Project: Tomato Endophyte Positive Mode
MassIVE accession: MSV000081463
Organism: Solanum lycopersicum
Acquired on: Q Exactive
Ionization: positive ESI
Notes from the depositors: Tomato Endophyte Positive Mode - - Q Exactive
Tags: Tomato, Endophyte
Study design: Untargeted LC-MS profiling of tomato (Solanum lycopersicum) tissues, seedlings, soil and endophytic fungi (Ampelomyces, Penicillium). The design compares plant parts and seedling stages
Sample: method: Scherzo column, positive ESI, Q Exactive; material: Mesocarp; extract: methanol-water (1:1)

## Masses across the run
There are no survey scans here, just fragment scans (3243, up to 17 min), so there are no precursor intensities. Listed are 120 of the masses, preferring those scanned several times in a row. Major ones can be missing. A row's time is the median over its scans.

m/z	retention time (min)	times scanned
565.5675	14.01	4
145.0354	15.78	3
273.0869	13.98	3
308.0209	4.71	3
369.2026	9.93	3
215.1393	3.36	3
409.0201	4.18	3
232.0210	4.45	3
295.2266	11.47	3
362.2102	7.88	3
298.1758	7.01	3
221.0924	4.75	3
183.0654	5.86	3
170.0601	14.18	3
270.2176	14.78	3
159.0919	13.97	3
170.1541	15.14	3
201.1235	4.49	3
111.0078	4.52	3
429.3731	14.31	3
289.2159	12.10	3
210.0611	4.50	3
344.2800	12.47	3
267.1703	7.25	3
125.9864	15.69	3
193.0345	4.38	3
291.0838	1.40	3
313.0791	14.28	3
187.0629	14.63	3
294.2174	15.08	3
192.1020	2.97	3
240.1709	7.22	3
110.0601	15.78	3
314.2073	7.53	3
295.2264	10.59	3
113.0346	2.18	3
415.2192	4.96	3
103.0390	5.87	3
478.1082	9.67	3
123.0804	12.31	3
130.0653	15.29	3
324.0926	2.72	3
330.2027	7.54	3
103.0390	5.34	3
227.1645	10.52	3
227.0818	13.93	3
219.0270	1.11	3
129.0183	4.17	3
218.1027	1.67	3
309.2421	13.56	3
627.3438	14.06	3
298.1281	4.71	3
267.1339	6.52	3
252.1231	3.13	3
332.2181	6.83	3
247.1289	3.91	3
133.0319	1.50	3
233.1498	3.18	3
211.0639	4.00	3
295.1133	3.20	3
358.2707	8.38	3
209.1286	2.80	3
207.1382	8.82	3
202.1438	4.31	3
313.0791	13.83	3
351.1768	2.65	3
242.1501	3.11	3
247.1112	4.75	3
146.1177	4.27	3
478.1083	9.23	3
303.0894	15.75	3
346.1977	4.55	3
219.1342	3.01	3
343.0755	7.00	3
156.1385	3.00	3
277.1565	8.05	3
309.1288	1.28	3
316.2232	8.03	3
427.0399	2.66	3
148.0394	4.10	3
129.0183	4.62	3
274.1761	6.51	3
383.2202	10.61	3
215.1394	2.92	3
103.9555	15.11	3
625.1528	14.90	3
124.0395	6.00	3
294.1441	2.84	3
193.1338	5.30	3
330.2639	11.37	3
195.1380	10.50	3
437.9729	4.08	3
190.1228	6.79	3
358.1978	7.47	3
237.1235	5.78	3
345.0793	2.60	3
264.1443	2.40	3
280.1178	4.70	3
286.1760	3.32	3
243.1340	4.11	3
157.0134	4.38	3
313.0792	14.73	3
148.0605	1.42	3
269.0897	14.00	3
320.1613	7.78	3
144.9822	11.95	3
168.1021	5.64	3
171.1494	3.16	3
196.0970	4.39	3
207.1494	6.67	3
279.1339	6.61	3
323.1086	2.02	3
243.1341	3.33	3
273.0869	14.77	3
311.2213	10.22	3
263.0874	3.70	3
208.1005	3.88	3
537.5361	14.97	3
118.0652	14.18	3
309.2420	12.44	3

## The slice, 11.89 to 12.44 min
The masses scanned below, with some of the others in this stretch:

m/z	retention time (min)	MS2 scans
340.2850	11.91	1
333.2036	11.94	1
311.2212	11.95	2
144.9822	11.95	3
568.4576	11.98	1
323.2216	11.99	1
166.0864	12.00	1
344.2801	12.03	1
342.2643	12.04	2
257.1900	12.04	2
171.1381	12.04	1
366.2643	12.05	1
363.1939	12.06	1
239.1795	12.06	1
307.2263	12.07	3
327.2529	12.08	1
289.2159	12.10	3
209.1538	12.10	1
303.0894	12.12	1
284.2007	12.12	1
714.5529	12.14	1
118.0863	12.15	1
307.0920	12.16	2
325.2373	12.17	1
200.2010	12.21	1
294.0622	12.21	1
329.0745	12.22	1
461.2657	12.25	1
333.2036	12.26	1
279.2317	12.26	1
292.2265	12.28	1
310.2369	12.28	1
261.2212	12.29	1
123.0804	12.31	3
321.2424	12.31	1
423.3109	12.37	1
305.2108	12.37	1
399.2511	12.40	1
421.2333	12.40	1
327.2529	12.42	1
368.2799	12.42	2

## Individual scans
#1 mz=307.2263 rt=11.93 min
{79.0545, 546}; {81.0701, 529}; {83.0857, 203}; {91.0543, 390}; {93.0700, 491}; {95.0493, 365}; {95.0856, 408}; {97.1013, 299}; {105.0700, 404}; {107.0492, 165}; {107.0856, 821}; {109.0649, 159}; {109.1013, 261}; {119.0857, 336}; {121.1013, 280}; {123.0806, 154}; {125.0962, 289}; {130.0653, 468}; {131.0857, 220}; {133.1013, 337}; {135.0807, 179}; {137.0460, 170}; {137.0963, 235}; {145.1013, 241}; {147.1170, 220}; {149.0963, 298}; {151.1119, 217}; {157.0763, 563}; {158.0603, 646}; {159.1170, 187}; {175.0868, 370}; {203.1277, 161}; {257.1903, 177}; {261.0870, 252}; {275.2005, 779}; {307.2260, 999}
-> The ion is C19H31O3+.
Peaks:
  m/z 307.2260 C19H31O3+ (precursor)
  m/z 275.2005 C18H27O2+ loss of CH4O
  m/z 257.1903 C18H25O+
  m/z 159.1170 C12H15+
  m/z 151.1119 C10H15O+
  m/z 149.0963 C10H13O+
  m/z 147.1170 C11H15+
  m/z 145.1013 C11H13+
  m/z 137.0963 C9H13O+
  m/z 135.0807 C9H11O+
  m/z 133.1013 C10H13+
  m/z 131.0857 C10H11+
  m/z 125.0962 C8H13O+
  m/z 123.0806 C8H11O+
  m/z 121.1013 C9H13+
  m/z 119.0857 C9H11+
  m/z 109.1013 C8H13+
  m/z 109.0649 C7H9O+
  m/z 107.0856 C8H11+
  m/z 107.0492 C7H7O+
  m/z 105.0700 C8H9+
  m/z 97.1013 C7H13+
  m/z 95.0856 C7H11+
  m/z 95.0493 C6H7O+
  m/z 93.0700 C7H9+
  m/z 91.0543 C7H7+
  m/z 83.0857 C6H11+
  m/z 81.0701 C6H9+
  m/z 79.0545 C6H7+

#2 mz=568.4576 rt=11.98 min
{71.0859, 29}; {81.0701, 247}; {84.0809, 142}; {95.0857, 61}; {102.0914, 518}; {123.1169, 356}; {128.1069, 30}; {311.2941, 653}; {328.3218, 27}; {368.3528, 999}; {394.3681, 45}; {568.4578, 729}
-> The ion is C33H62NO6+.
Peaks:
  m/z 568.4578 C33H62NO6+ (precursor)
  m/z 394.3681 C25H48NO2+
  m/z 368.3528 C23H46NO2+
  m/z 311.2941 C20H39O2+
  m/z 123.1169 C9H15+
  m/z 102.0914 C5H12NO+
  m/z 95.0857 C7H11+
  m/z 84.0809 C5H10N+
  m/z 81.0701 C6H9+

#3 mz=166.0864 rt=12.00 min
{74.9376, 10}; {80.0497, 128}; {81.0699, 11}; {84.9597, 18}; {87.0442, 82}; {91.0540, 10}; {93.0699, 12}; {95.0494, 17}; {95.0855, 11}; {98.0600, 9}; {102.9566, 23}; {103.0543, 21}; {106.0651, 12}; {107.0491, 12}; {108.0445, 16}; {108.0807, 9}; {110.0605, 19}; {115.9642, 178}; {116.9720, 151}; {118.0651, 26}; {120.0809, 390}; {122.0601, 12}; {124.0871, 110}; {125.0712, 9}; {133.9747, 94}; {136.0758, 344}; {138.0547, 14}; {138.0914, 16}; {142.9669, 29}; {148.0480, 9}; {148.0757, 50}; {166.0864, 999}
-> Likely formula C9H11NO2 ([M+H]+, ion C9H12NO2+).
Ranked candidates for C9H11NO2 [M+H]+:
  Phenylalanine, NC(Cc1ccccc1)C(=O)O: 0.09
  3-(hydroxymethyl)-6,7-dihydro-5H-indolizin-8-one, O=C1CCCn2c(CO)ccc21: 0.03
  none of these: 0.88
Peaks:
  m/z 166.0864 C9H12NO2+ (precursor)
  m/z 148.0757 C9H10NO+ loss of H2O
  m/z 138.0914 C8H12NO+ loss of CO
  m/z 136.0758 C8H10NO+ loss of CH2O
  m/z 120.0809 C8H10N+ loss of CH2O2
  m/z 118.0651 C8H8N+ loss of CH4O2
  m/z 110.0605 C6H8NO+ loss of C3H4O
  m/z 108.0445 C6H6NO+ loss of C3H6O
  m/z 103.0543 C8H7+ loss of CH5NO2
  m/z 95.0494 C6H7O+ loss of C3H5NO
  m/z 87.0442 C4H7O2+ loss of C5H5N
  m/z 80.0497 C5H6N+ loss of C4H6O2

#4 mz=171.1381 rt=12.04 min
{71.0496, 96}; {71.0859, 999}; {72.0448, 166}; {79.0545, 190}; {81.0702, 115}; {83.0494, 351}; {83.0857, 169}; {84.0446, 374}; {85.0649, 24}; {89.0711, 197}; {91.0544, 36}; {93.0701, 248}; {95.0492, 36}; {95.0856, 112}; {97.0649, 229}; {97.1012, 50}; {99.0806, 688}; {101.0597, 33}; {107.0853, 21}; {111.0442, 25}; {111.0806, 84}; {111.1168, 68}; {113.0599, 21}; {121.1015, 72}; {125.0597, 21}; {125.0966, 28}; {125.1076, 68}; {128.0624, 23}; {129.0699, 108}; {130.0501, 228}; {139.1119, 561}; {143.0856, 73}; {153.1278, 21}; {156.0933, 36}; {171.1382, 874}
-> Likely formula C10H18O2 ([M+H]+, ion C10H19O2+).
Peaks:
  m/z 171.1382 C10H19O2+ (precursor)
  m/z 139.1119 C9H15O+ loss of CH4O
  m/z 121.1015 C9H13+
  m/z 111.1168 C8H15+ loss of C2H4O2
  m/z 111.0806 C7H11O+ loss of C3H8O
  m/z 99.0806 C6H11O+ loss of C4H8O
  m/z 97.1012 C7H13+ loss of C3H6O2
  m/z 97.0649 C6H9O+ loss of C4H10O
  m/z 95.0856 C7H11+ loss of C3H8O2
  m/z 93.0701 C7H9+
  m/z 83.0857 C6H11+ loss of C4H8O2
  m/z 83.0494 C5H7O+ loss of C5H12O
  m/z 81.0702 C6H9+ loss of C4H10O2
  m/z 79.0545 C6H7+
  m/z 71.0859 C5H11+
  m/z 71.0496 C4H7O+

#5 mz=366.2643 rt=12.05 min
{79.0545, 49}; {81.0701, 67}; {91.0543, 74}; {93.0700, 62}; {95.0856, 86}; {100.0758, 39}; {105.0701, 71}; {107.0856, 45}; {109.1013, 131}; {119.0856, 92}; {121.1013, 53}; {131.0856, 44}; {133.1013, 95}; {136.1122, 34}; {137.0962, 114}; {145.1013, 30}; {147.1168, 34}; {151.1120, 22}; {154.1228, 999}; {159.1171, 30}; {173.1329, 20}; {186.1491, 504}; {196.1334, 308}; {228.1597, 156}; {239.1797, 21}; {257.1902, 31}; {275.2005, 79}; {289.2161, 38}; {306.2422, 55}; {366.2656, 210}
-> The ion is C21H36NO4+.
Peaks:
  m/z 366.2656 C21H36NO4+ (precursor)
  m/z 306.2422 C19H32NO2+ loss of C2H4O2
  m/z 275.2005 C18H27O2+ loss of C3H9NO2
  m/z 228.1597 C12H22NO3+
  m/z 196.1334 C11H18NO2+
  m/z 186.1491 C10H20NO2+
  m/z 154.1228 C9H16NO+
  m/z 137.0962 C9H13O+
  m/z 133.1013 C10H13+
  m/z 131.0856 C10H11+
  m/z 121.1013 C9H13+
  m/z 119.0856 C9H11+
  m/z 109.1013 C8H13+
  m/z 107.0856 C8H11+
  m/z 105.0701 C8H9+
  m/z 95.0856 C7H11+
  m/z 93.0700 C7H9+
  m/z 91.0543 C7H7+
  m/z 81.0701 C6H9+
  m/z 79.0545 C6H7+

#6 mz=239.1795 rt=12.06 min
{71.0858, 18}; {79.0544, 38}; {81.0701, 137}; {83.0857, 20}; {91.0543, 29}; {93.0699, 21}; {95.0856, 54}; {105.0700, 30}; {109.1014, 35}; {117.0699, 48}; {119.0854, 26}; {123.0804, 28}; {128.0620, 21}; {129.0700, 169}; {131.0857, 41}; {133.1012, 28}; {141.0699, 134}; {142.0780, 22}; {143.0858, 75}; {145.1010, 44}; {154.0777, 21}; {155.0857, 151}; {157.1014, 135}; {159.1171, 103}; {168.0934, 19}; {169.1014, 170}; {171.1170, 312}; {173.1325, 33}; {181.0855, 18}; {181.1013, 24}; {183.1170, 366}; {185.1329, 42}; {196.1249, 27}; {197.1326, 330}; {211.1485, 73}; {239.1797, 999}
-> The ion is C18H23+.
Peaks:
  m/z 239.1797 C18H23+ (precursor)
  m/z 211.1485 C16H19+ loss of C2H4
  m/z 197.1326 C15H17+ loss of C3H6
  m/z 185.1329 C14H17+ loss of C4H6
  m/z 183.1170 C14H15+ loss of C4H8
  m/z 181.1013 C14H13+ loss of C4H10
  m/z 173.1325 C13H17+ loss of C5H6
  m/z 171.1170 C13H15+ loss of C5H8
  m/z 169.1014 C13H13+ loss of C5H10
  m/z 159.1171 C12H15+ loss of C6H8
  m/z 157.1014 C12H13+ loss of C6H10
  m/z 155.0857 C12H11+ loss of C6H12
  m/z 145.1010 C11H13+ loss of C7H10
  m/z 143.0858 C11H11+ loss of C7H12
  m/z 141.0699 C11H9+ loss of C7H14
  m/z 133.1012 C10H13+
  m/z 131.0857 C10H11+
  m/z 129.0700 C10H9+
  m/z 119.0854 C9H11+
  m/z 117.0699 C9H9+
  m/z 109.1014 C8H13+
  m/z 105.0700 C8H9+
  m/z 95.0856 C7H11+
  m/z 93.0699 C7H9+
  m/z 91.0543 C7H7+
  m/z 83.0857 C6H11+
  m/z 81.0701 C6H9+
  m/z 79.0544 C6H7+
  m/z 71.0858 C5H11+

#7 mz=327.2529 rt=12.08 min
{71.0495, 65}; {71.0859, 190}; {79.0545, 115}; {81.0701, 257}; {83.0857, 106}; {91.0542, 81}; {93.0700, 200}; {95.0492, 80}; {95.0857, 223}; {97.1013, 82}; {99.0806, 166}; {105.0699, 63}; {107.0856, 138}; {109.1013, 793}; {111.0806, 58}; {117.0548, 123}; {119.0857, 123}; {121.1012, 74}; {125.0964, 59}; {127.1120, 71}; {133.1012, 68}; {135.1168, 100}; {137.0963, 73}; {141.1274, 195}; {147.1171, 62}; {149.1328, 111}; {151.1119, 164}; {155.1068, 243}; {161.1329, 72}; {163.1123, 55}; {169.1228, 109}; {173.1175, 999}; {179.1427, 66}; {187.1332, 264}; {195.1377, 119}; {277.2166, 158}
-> Likely formula C19H34O4 ([M+H]+, ion C19H35O4+).
Peaks:
  m/z 277.2166 C18H29O2+
  m/z 195.1377 C12H19O2+
  m/z 187.1332 C10H19O3+
  m/z 179.1427 C12H19O+
  m/z 173.1175 C9H17O3+
  m/z 169.1228 C10H17O2+
  m/z 163.1123 C11H15O+
  m/z 161.1329 C12H17+
  m/z 155.1068 C9H15O2+
  m/z 151.1119 C10H15O+
  m/z 149.1328 C11H17+
  m/z 147.1171 C11H15+
  m/z 141.1274 C9H17O+
  m/z 137.0963 C9H13O+
  m/z 135.1168 C10H15+
  m/z 133.1012 C10H13+
  m/z 127.1120 C8H15O+
  m/z 125.0964 C8H13O+
  m/z 121.1012 C9H13+
  m/z 119.0857 C9H11+
  m/z 117.0548 C5H9O3+
  m/z 111.0806 C7H11O+
  m/z 109.1013 C8H13+
  m/z 107.0856 C8H11+
  m/z 105.0699 C8H9+
  m/z 99.0806 C6H11O+
  m/z 97.1013 C7H13+
  m/z 95.0857 C7H11+
  m/z 95.0492 C6H7O+
  m/z 93.0700 C7H9+
  m/z 91.0542 C7H7+
  m/z 83.0857 C6H11+
  m/z 81.0701 C6H9+
  m/z 79.0545 C6H7+
  m/z 71.0859 C5H11+
  m/z 71.0495 C4H7O+

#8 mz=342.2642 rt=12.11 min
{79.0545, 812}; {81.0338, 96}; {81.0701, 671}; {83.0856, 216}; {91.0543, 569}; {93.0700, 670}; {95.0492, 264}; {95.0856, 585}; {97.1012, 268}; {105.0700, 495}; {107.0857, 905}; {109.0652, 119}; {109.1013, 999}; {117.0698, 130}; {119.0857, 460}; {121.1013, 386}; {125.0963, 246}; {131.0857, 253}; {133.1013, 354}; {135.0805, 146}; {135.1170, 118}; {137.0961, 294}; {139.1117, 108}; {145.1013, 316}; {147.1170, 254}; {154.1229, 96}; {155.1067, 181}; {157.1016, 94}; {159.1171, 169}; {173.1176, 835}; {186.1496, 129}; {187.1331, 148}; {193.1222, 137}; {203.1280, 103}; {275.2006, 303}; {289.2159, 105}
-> Likely formula C19H32O4 ([M+NH4]+, ion C19H36NO4+).
Peaks:
  m/z 289.2159 C19H29O2+ loss of 2 H2O + NH3
  m/z 275.2006 C18H27O2+
  m/z 203.1280 C10H19O4+
  m/z 187.1331 C10H19O3+
  m/z 186.1496 C10H20NO2+
  m/z 173.1176 C9H17O3+
  m/z 159.1171 C12H15+
  m/z 157.1016 C12H13+
  m/z 155.1067 C9H15O2+
  m/z 154.1229 C9H16NO+
  m/z 147.1170 C11H15+
  m/z 145.1013 C11H13+
  m/z 139.1117 C9H15O+
  m/z 137.0961 C9H13O+
  m/z 135.1170 C10H15+
  m/z 135.0805 C9H11O+
  m/z 133.1013 C10H13+
  m/z 131.0857 C10H11+
  m/z 125.0963 C8H13O+
  m/z 121.1013 C9H13+
  m/z 119.0857 C9H11+
  m/z 117.0698 C9H9+
  m/z 109.1013 C8H13+
  m/z 109.0652 C7H9O+
  m/z 107.0857 C8H11+
  m/z 105.0700 C8H9+
  m/z 97.1012 C7H13+
  m/z 95.0856 C7H11+
  m/z 95.0492 C6H7O+
  m/z 93.0700 C7H9+
  m/z 91.0543 C7H7+
  m/z 83.0856 C6H11+
  m/z 81.0701 C6H9+
  m/z 81.0338 C5H5O+
  m/z 79.0545 C6H7+

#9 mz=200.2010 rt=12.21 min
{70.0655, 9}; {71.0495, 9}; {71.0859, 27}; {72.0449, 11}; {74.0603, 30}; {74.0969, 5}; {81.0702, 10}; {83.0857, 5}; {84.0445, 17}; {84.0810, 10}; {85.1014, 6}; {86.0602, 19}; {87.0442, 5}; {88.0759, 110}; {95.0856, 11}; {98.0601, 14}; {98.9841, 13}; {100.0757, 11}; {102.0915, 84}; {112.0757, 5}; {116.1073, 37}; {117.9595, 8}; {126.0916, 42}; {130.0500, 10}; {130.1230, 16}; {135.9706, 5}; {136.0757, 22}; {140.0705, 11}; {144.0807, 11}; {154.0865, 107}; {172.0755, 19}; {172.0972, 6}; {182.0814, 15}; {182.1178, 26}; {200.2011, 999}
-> Likely formula C12H25NO ([M+H]+, ion C12H26NO+).
Peaks:
  m/z 200.2011 C12H26NO+ (precursor)
  m/z 130.1230 C7H16NO+ loss of C5H10
  m/z 116.1073 C6H14NO+ loss of C6H12
  m/z 102.0915 C5H12NO+ loss of C7H14
  m/z 100.0757 C5H10NO+
  m/z 95.0856 C7H11+
  m/z 88.0759 C4H10NO+
  m/z 86.0602 C4H8NO+
  m/z 85.1014 C6H13+
  m/z 84.0810 C5H10N+
  m/z 83.0857 C6H11+
  m/z 81.0702 C6H9+
  m/z 74.0969 C4H12N+
  m/z 74.0603 C3H8NO+
  m/z 72.0449 C3H6NO+
  m/z 71.0859 C5H11+
  m/z 71.0495 C4H7O+
  m/z 70.0655 C4H8N+

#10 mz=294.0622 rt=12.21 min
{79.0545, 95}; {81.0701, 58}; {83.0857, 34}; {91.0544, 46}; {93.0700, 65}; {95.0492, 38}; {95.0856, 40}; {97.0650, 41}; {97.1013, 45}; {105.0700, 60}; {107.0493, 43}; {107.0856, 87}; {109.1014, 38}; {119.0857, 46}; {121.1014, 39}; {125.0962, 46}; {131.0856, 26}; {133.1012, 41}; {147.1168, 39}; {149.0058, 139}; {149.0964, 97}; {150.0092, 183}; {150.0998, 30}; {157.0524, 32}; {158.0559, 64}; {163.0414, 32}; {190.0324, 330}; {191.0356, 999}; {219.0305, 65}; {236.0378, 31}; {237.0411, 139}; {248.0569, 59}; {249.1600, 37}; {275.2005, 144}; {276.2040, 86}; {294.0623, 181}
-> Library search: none. Formula candidates: C8H17NNaO7S+ 0.09. Low-mass fragments fit 149.0964 C10H13O+, 107.0856 C8H11+, 105.0700 C8H9+, 93.0700 C7H9+, 81.0701 C6H9+, 79.0545 C6H7+.

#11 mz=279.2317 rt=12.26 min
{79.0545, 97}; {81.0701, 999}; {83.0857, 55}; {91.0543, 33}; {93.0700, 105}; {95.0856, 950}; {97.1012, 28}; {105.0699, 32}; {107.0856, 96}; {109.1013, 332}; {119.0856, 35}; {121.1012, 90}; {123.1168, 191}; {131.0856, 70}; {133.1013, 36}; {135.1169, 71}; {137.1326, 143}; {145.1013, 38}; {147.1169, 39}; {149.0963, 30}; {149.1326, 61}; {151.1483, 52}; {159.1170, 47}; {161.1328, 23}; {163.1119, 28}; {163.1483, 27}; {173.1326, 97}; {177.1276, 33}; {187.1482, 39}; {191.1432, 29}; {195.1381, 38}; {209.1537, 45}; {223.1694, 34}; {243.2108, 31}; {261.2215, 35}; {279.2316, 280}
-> [M+H]+ of FA 18:3, C18H30O2; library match, given at the level the spectrum supports. The chain is known only by its carbons and double bonds.
Peaks:
  m/z 279.2316 C18H31O2+ (precursor)
  m/z 261.2215 C18H29O+ loss of H2O
  m/z 243.2108 C18H27+ loss of 2 H2O
  m/z 223.1694 C14H23O2+ loss of C4H8
  m/z 209.1537 C13H21O2+ loss of C5H10
  m/z 195.1381 C12H19O2+ loss of C6H12
  m/z 191.1432 C13H19O+ loss of C5H12O
  m/z 177.1276 C12H17O+
  m/z 163.1483 C12H19+
  m/z 163.1119 C11H15O+
  m/z 161.1328 C12H17+
  m/z 151.1483 C11H19+
  m/z 149.1326 C11H17+
  m/z 149.0963 C10H13O+
  m/z 147.1169 C11H15+
  m/z 145.1013 C11H13+
  m/z 137.1326 C10H17+
  m/z 135.1169 C10H15+
  m/z 133.1013 C10H13+
  m/z 131.0856 C10H11+
  m/z 123.1168 C9H15+
  m/z 121.1012 C9H13+
  m/z 119.0856 C9H11+
  m/z 109.1013 C8H13+
  m/z 107.0856 C8H11+
  m/z 105.0699 C8H9+
  m/z 97.1012 C7H13+
  m/z 95.0856 C7H11+
  m/z 93.0700 C7H9+
  m/z 91.0543 C7H7+
  m/z 83.0857 C6H11+
  m/z 81.0701 C6H9+
  m/z 79.0545 C6H7+

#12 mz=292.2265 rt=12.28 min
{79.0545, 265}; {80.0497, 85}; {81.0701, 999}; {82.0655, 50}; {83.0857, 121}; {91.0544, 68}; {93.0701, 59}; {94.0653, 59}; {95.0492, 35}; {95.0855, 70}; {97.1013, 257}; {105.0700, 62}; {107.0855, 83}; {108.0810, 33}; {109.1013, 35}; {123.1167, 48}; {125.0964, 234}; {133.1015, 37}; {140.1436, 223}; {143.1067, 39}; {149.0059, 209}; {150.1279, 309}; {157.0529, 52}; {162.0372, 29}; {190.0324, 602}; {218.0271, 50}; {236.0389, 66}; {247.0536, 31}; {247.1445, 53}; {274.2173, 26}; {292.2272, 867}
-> Tentative composition C18H30NO2+.
Peaks:
  m/z 292.2272 C18H30NO2+ (precursor)
  m/z 150.1279 C10H16N+
  m/z 140.1436 C9H18N+
  m/z 125.0964 C8H13O+
  m/z 123.1167 C9H15+
  m/z 107.0855 C8H11+
  m/z 105.0700 C8H9+
  m/z 97.1013 C7H13+
  m/z 95.0855 C7H11+
  m/z 94.0653 C6H8N+
  m/z 93.0701 C7H9+
  m/z 91.0544 C7H7+
  m/z 83.0857 C6H11+
  m/z 82.0655 C5H8N+
  m/z 81.0701 C6H9+
  m/z 80.0497 C5H6N+
  m/z 79.0545 C6H7+

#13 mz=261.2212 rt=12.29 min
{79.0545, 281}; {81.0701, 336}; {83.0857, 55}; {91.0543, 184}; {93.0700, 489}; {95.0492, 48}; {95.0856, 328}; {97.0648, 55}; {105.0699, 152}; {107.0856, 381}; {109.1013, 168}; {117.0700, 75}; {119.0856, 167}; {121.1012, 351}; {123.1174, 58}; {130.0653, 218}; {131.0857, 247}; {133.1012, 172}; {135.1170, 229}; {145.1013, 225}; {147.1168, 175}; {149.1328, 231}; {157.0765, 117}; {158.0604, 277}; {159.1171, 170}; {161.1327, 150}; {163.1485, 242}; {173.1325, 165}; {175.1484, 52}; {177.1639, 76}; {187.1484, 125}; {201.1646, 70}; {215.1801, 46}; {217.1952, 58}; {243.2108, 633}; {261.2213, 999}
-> Comes out with scan 11, and together they fit one molecule, C18H30O2, as [M+H]+ there and [M+H-H2O]+ here. That would make the ion C18H29O+.
Peaks:
  m/z 261.2213 C18H29O+ (precursor)
  m/z 243.2108 C18H27+ loss of H2O
  m/z 217.1952 C16H25+ loss of C2H4O
  m/z 215.1801 C16H23+ loss of C2H6O
  m/z 201.1646 C15H21+ loss of C3H8O
  m/z 187.1484 C14H19+ loss of C4H10O
  m/z 177.1639 C13H21+ loss of C5H8O
  m/z 175.1484 C13H19+ loss of C5H10O
  m/z 173.1325 C13H17+ loss of C5H12O
  m/z 163.1485 C12H19+ loss of C6H10O
  m/z 161.1327 C12H17+
  m/z 159.1171 C12H15+
  m/z 149.1328 C11H17+
  m/z 147.1168 C11H15+
  m/z 145.1013 C11H13+
  m/z 135.1170 C10H15+
  m/z 133.1012 C10H13+
  m/z 131.0857 C10H11+
  m/z 123.1174 C9H15+
  m/z 121.1012 C9H13+
  m/z 119.0856 C9H11+
  m/z 117.0700 C9H9+
  m/z 109.1013 C8H13+
  m/z 107.0856 C8H11+
  m/z 105.0699 C8H9+
  m/z 97.0648 C6H9O+
  m/z 95.0856 C7H11+
  m/z 95.0492 C6H7O+
  m/z 93.0700 C7H9+
  m/z 91.0543 C7H7+
  m/z 83.0857 C6H11+
  m/z 81.0701 C6H9+
  m/z 79.0545 C6H7+

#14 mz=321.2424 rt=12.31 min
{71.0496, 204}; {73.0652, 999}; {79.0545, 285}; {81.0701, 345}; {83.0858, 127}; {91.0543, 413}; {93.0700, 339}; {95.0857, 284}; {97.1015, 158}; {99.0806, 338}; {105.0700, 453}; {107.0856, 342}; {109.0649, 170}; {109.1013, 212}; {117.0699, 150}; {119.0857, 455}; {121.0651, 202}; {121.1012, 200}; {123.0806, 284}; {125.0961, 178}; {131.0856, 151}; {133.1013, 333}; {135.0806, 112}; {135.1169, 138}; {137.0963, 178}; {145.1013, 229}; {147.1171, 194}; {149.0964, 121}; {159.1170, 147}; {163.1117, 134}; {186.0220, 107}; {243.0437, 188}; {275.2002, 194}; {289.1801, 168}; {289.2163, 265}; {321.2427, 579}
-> Likely formula C20H32O3 ([M+H]+, ion C20H33O3+).
Peaks:
  m/z 321.2427 C20H33O3+ (precursor)
  m/z 289.2163 C19H29O2+ loss of CH4O
  m/z 275.2002 C18H27O2+ loss of C2H6O
  m/z 163.1117 C11H15O+
  m/z 159.1170 C12H15+
  m/z 149.0964 C10H13O+
  m/z 147.1171 C11H15+
  m/z 145.1013 C11H13+
  m/z 137.0963 C9H13O+
  m/z 135.1169 C10H15+
  m/z 135.0806 C9H11O+
  m/z 133.1013 C10H13+
  m/z 131.0856 C10H11+
  m/z 125.0961 C8H13O+
  m/z 123.0806 C8H11O+
  m/z 121.1012 C9H13+
  m/z 121.0651 C8H9O+
  m/z 119.0857 C9H11+
  m/z 117.0699 C9H9+
  m/z 109.1013 C8H13+
  m/z 109.0649 C7H9O+
  m/z 107.0856 C8H11+
  m/z 105.0700 C8H9+
  m/z 99.0806 C6H11O+
  m/z 97.1015 C7H13+
  m/z 95.0857 C7H11+
  m/z 93.0700 C7H9+
  m/z 91.0543 C7H7+
  m/z 83.0858 C6H11+
  m/z 81.0701 C6H9+
  m/z 79.0545 C6H7+
  m/z 73.0652 C4H9O+
  m/z 71.0496 C4H7O+

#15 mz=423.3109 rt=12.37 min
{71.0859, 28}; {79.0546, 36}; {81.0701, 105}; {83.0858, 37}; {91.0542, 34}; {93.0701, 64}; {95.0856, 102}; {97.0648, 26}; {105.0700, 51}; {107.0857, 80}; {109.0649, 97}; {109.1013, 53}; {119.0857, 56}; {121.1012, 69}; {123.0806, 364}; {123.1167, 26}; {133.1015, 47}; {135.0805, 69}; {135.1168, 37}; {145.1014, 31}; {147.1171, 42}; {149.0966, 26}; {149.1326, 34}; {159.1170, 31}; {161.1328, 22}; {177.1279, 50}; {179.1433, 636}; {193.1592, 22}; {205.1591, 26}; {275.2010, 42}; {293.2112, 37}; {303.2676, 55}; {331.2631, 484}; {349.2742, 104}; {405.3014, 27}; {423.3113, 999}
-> The ion is C25H43O5+.
Peaks:
  m/z 423.3113 C25H43O5+ (precursor)
  m/z 405.3014 C25H41O4+ loss of H2O
  m/z 349.2742 C22H37O3+ loss of C3H6O2
  m/z 331.2631 C22H35O2+ loss of C3H8O3
  m/z 303.2676 C21H35O+
  m/z 293.2112 C18H29O3+
  m/z 275.2010 C18H27O2+
  m/z 205.1591 C14H21O+
  m/z 179.1433 C12H19O+
  m/z 177.1279 C12H17O+
  m/z 159.1170 C12H15+
  m/z 149.1326 C11H17+
  m/z 149.0966 C10H13O+
  m/z 147.1171 C11H15+
  m/z 145.1014 C11H13+
  m/z 135.1168 C10H15+
  m/z 135.0805 C9H11O+
  m/z 133.1015 C10H13+
  m/z 123.1167 C9H15+
  m/z 123.0806 C8H11O+
  m/z 121.1012 C9H13+
  m/z 119.0857 C9H11+
  m/z 109.1013 C8H13+
  m/z 109.0649 C7H9O+
  m/z 107.0857 C8H11+
  m/z 105.0700 C8H9+
  m/z 97.0648 C6H9O+
  m/z 95.0856 C7H11+
  m/z 93.0701 C7H9+
  m/z 91.0542 C7H7+
  m/z 83.0858 C6H11+
  m/z 81.0701 C6H9+
  m/z 79.0546 C6H7+
  m/z 71.0859 C5H11+

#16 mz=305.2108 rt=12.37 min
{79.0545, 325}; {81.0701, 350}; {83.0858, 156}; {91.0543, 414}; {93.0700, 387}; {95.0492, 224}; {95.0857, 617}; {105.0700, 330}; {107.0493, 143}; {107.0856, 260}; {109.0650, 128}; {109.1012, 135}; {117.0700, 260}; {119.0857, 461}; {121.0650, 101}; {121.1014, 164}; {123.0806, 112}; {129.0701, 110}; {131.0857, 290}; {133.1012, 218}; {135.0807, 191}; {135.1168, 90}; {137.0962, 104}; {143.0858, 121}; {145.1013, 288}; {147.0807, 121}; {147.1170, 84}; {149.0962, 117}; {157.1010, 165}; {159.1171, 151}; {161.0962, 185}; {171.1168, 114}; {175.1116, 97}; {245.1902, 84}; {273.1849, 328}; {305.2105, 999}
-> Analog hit: FA 18:3;O2 | [M+H-H2O]+ | delta +12.0000 | +C. That gives C19H29O3+. The formula is firmer than the structure.
Peaks:
  m/z 305.2105 C19H29O3+ (precursor)
  m/z 175.1116 C12H15O+
  m/z 171.1168 C13H15+
  m/z 161.0962 C11H13O+
  m/z 159.1171 C12H15+
  m/z 157.1010 C12H13+
  m/z 149.0962 C10H13O+
  m/z 147.1170 C11H15+
  m/z 147.0807 C10H11O+
  m/z 145.1013 C11H13+
  m/z 143.0858 C11H11+
  m/z 137.0962 C9H13O+
  m/z 135.1168 C10H15+
  m/z 135.0807 C9H11O+
  m/z 133.1012 C10H13+
  m/z 131.0857 C10H11+
  m/z 129.0701 C10H9+
  m/z 123.0806 C8H11O+
  m/z 121.1014 C9H13+
  m/z 121.0650 C8H9O+
  m/z 119.0857 C9H11+
  m/z 117.0700 C9H9+
  m/z 109.1012 C8H13+
  m/z 109.0650 C7H9O+
  m/z 107.0856 C8H11+
  m/z 107.0493 C7H7O+
  m/z 105.0700 C8H9+
  m/z 95.0857 C7H11+
  m/z 95.0492 C6H7O+
  m/z 93.0700 C7H9+
  m/z 91.0543 C7H7+
  m/z 83.0858 C6H11+
  m/z 81.0701 C6H9+
  m/z 79.0545 C6H7+

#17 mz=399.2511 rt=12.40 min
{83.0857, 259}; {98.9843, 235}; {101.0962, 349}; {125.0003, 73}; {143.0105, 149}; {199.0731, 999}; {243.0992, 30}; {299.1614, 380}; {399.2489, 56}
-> Neutral formula C18H39O7P ([M+H]+); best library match Tri(butoxyethyl)phosphate, SMILES CCCCOCCOP(=O)(OCCOCCCC)OCCOCCCC.
Peaks:
  m/z 399.2489 C18H40O7P+ (precursor)
  m/z 299.1614 C12H28O6P+
  m/z 243.0992 C8H20O6P+
  m/z 199.0731 C6H16O5P+
  m/z 143.0105 C2H8O5P+
  m/z 125.0003 C2H6O4P+
  m/z 101.0962 C6H13O+
  m/z 98.9843 H4O4P+
  m/z 83.0857 C6H11+

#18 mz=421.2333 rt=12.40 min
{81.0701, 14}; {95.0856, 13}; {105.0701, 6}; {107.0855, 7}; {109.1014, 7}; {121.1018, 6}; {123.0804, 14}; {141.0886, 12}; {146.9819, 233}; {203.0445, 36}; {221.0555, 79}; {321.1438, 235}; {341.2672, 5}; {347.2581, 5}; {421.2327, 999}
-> Elutes with scan 17, and the two masses fit one molecule, C18H39O7P, as [M+H]+ there and [M+Na]+ here. That would make the ion C18H39NaO7P+.
Ranked candidates for C18H39O7P [M+Na]+:
  Tri(butoxyethyl)phosphate, CCCCOCCOP(=O)(OCCOCCCC)OCCOCCCC: 0.17
  none of these: 0.83
Peaks:
  m/z 421.2327 C18H39NaO7P+ (precursor)
  m/z 321.1438 C12H27NaO6P+
  m/z 221.0555 C6H15NaO5P+
  m/z 203.0445 C6H13NaO4P+
  m/z 146.9819 C2H5NaO4P+
  m/z 141.0886 C6H14NaO2+
  m/z 123.0804 C8H11O+
  m/z 95.0856 C7H11+
  m/z 81.0701 C6H9+

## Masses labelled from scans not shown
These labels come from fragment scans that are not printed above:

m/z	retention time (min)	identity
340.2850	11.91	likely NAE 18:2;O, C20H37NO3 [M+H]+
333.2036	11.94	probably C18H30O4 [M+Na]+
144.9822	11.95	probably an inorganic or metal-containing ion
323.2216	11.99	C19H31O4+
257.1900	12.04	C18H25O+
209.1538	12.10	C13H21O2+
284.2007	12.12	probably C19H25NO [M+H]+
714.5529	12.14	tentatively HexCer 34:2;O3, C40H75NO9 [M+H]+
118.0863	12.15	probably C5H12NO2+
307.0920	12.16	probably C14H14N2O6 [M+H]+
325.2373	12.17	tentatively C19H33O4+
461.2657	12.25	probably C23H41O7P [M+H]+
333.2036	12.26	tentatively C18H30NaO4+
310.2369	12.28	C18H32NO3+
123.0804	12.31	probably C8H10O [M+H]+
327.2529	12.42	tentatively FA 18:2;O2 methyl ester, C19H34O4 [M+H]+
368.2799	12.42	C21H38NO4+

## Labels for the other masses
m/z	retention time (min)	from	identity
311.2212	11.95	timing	probably [M+H]+ of the molecule that gives 333.2036 (C18H30O4)
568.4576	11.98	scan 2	C33H62NO6+
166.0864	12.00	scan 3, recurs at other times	probably C9H11NO2 [M+H]+ (perhaps background, or a peak's tail)
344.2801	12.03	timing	probably [M+NH4]+ of the molecule that gives 327.2529 (C19H34O4)
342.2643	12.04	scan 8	probably C19H32O4 [M+NH4]+
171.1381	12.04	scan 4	probably C10H18O2 [M+H]+
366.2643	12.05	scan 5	C21H36NO4+
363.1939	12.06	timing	probably [M+K]+ of the molecule that gives 342.2643 (C19H32O4)
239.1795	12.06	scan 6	C18H23+
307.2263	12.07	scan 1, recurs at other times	C19H31O3+ (perhaps background, or a peak's tail)
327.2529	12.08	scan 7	probably C19H34O4 [M+H]+
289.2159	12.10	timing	probably [M+H-2H2O]+ of the molecule that gives 342.2643 (C19H32O4)
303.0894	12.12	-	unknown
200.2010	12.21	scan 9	probably C12H25NO [M+H]+
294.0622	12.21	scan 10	unknown
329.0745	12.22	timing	probably [M+Na]+ of the molecule that gives 307.0920 (C14H14N2O6)
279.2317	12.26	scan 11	putatively FA 18:3, C18H30O2 [M+H]+
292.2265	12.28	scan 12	tentatively C18H30NO2+
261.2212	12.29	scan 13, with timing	probably [M+H-H2O]+ of the molecule that gives 279.2317 (putatively FA 18:3)
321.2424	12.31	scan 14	probably C20H32O3 [M+H]+
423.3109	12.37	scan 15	C25H43O5+
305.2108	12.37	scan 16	C19H29O3+
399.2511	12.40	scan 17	putatively Tri(butoxyethyl)phosphate, C18H39O7P [M+H]+, usually a lab contaminant
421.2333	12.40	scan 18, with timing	probably [M+Na]+ of the molecule that gives 399.2511 (putatively Tri(butoxyethyl)phosphate), usually a lab contaminant

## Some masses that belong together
- At 11.94 min, 2 masses probably come from one molecule, C18H30O4: 333.2036 [M+Na]+ and 311.2212 [M+H]+.
- At 12.04 min, 3 masses probably come from one molecule, C19H32O4: 342.2643 [M+NH4]+, 363.1939 [M+K]+ and 289.2159 [M+H-2H2O]+.
- At 12.08 min, 2 masses probably come from one molecule, C19H34O4: 327.2529 [M+H]+ and 344.2801 [M+NH4]+.
- At 12.16 min, 2 masses probably come from one molecule, C14H14N2O6: 307.0920 [M+H]+ and 329.0745 [M+Na]+.
- At 12.26 min, 2 masses probably come from one molecule, putatively FA 18:3 (C18H30O2): 279.2317 [M+H]+ and 261.2212 [M+H-H2O]+.
- At 12.40 min, 2 masses probably come from one molecule, putatively Tri(butoxyethyl)phosphate (C18H39O7P), usually a lab contaminant: 399.2511 [M+H]+ and 421.2333 [M+Na]+.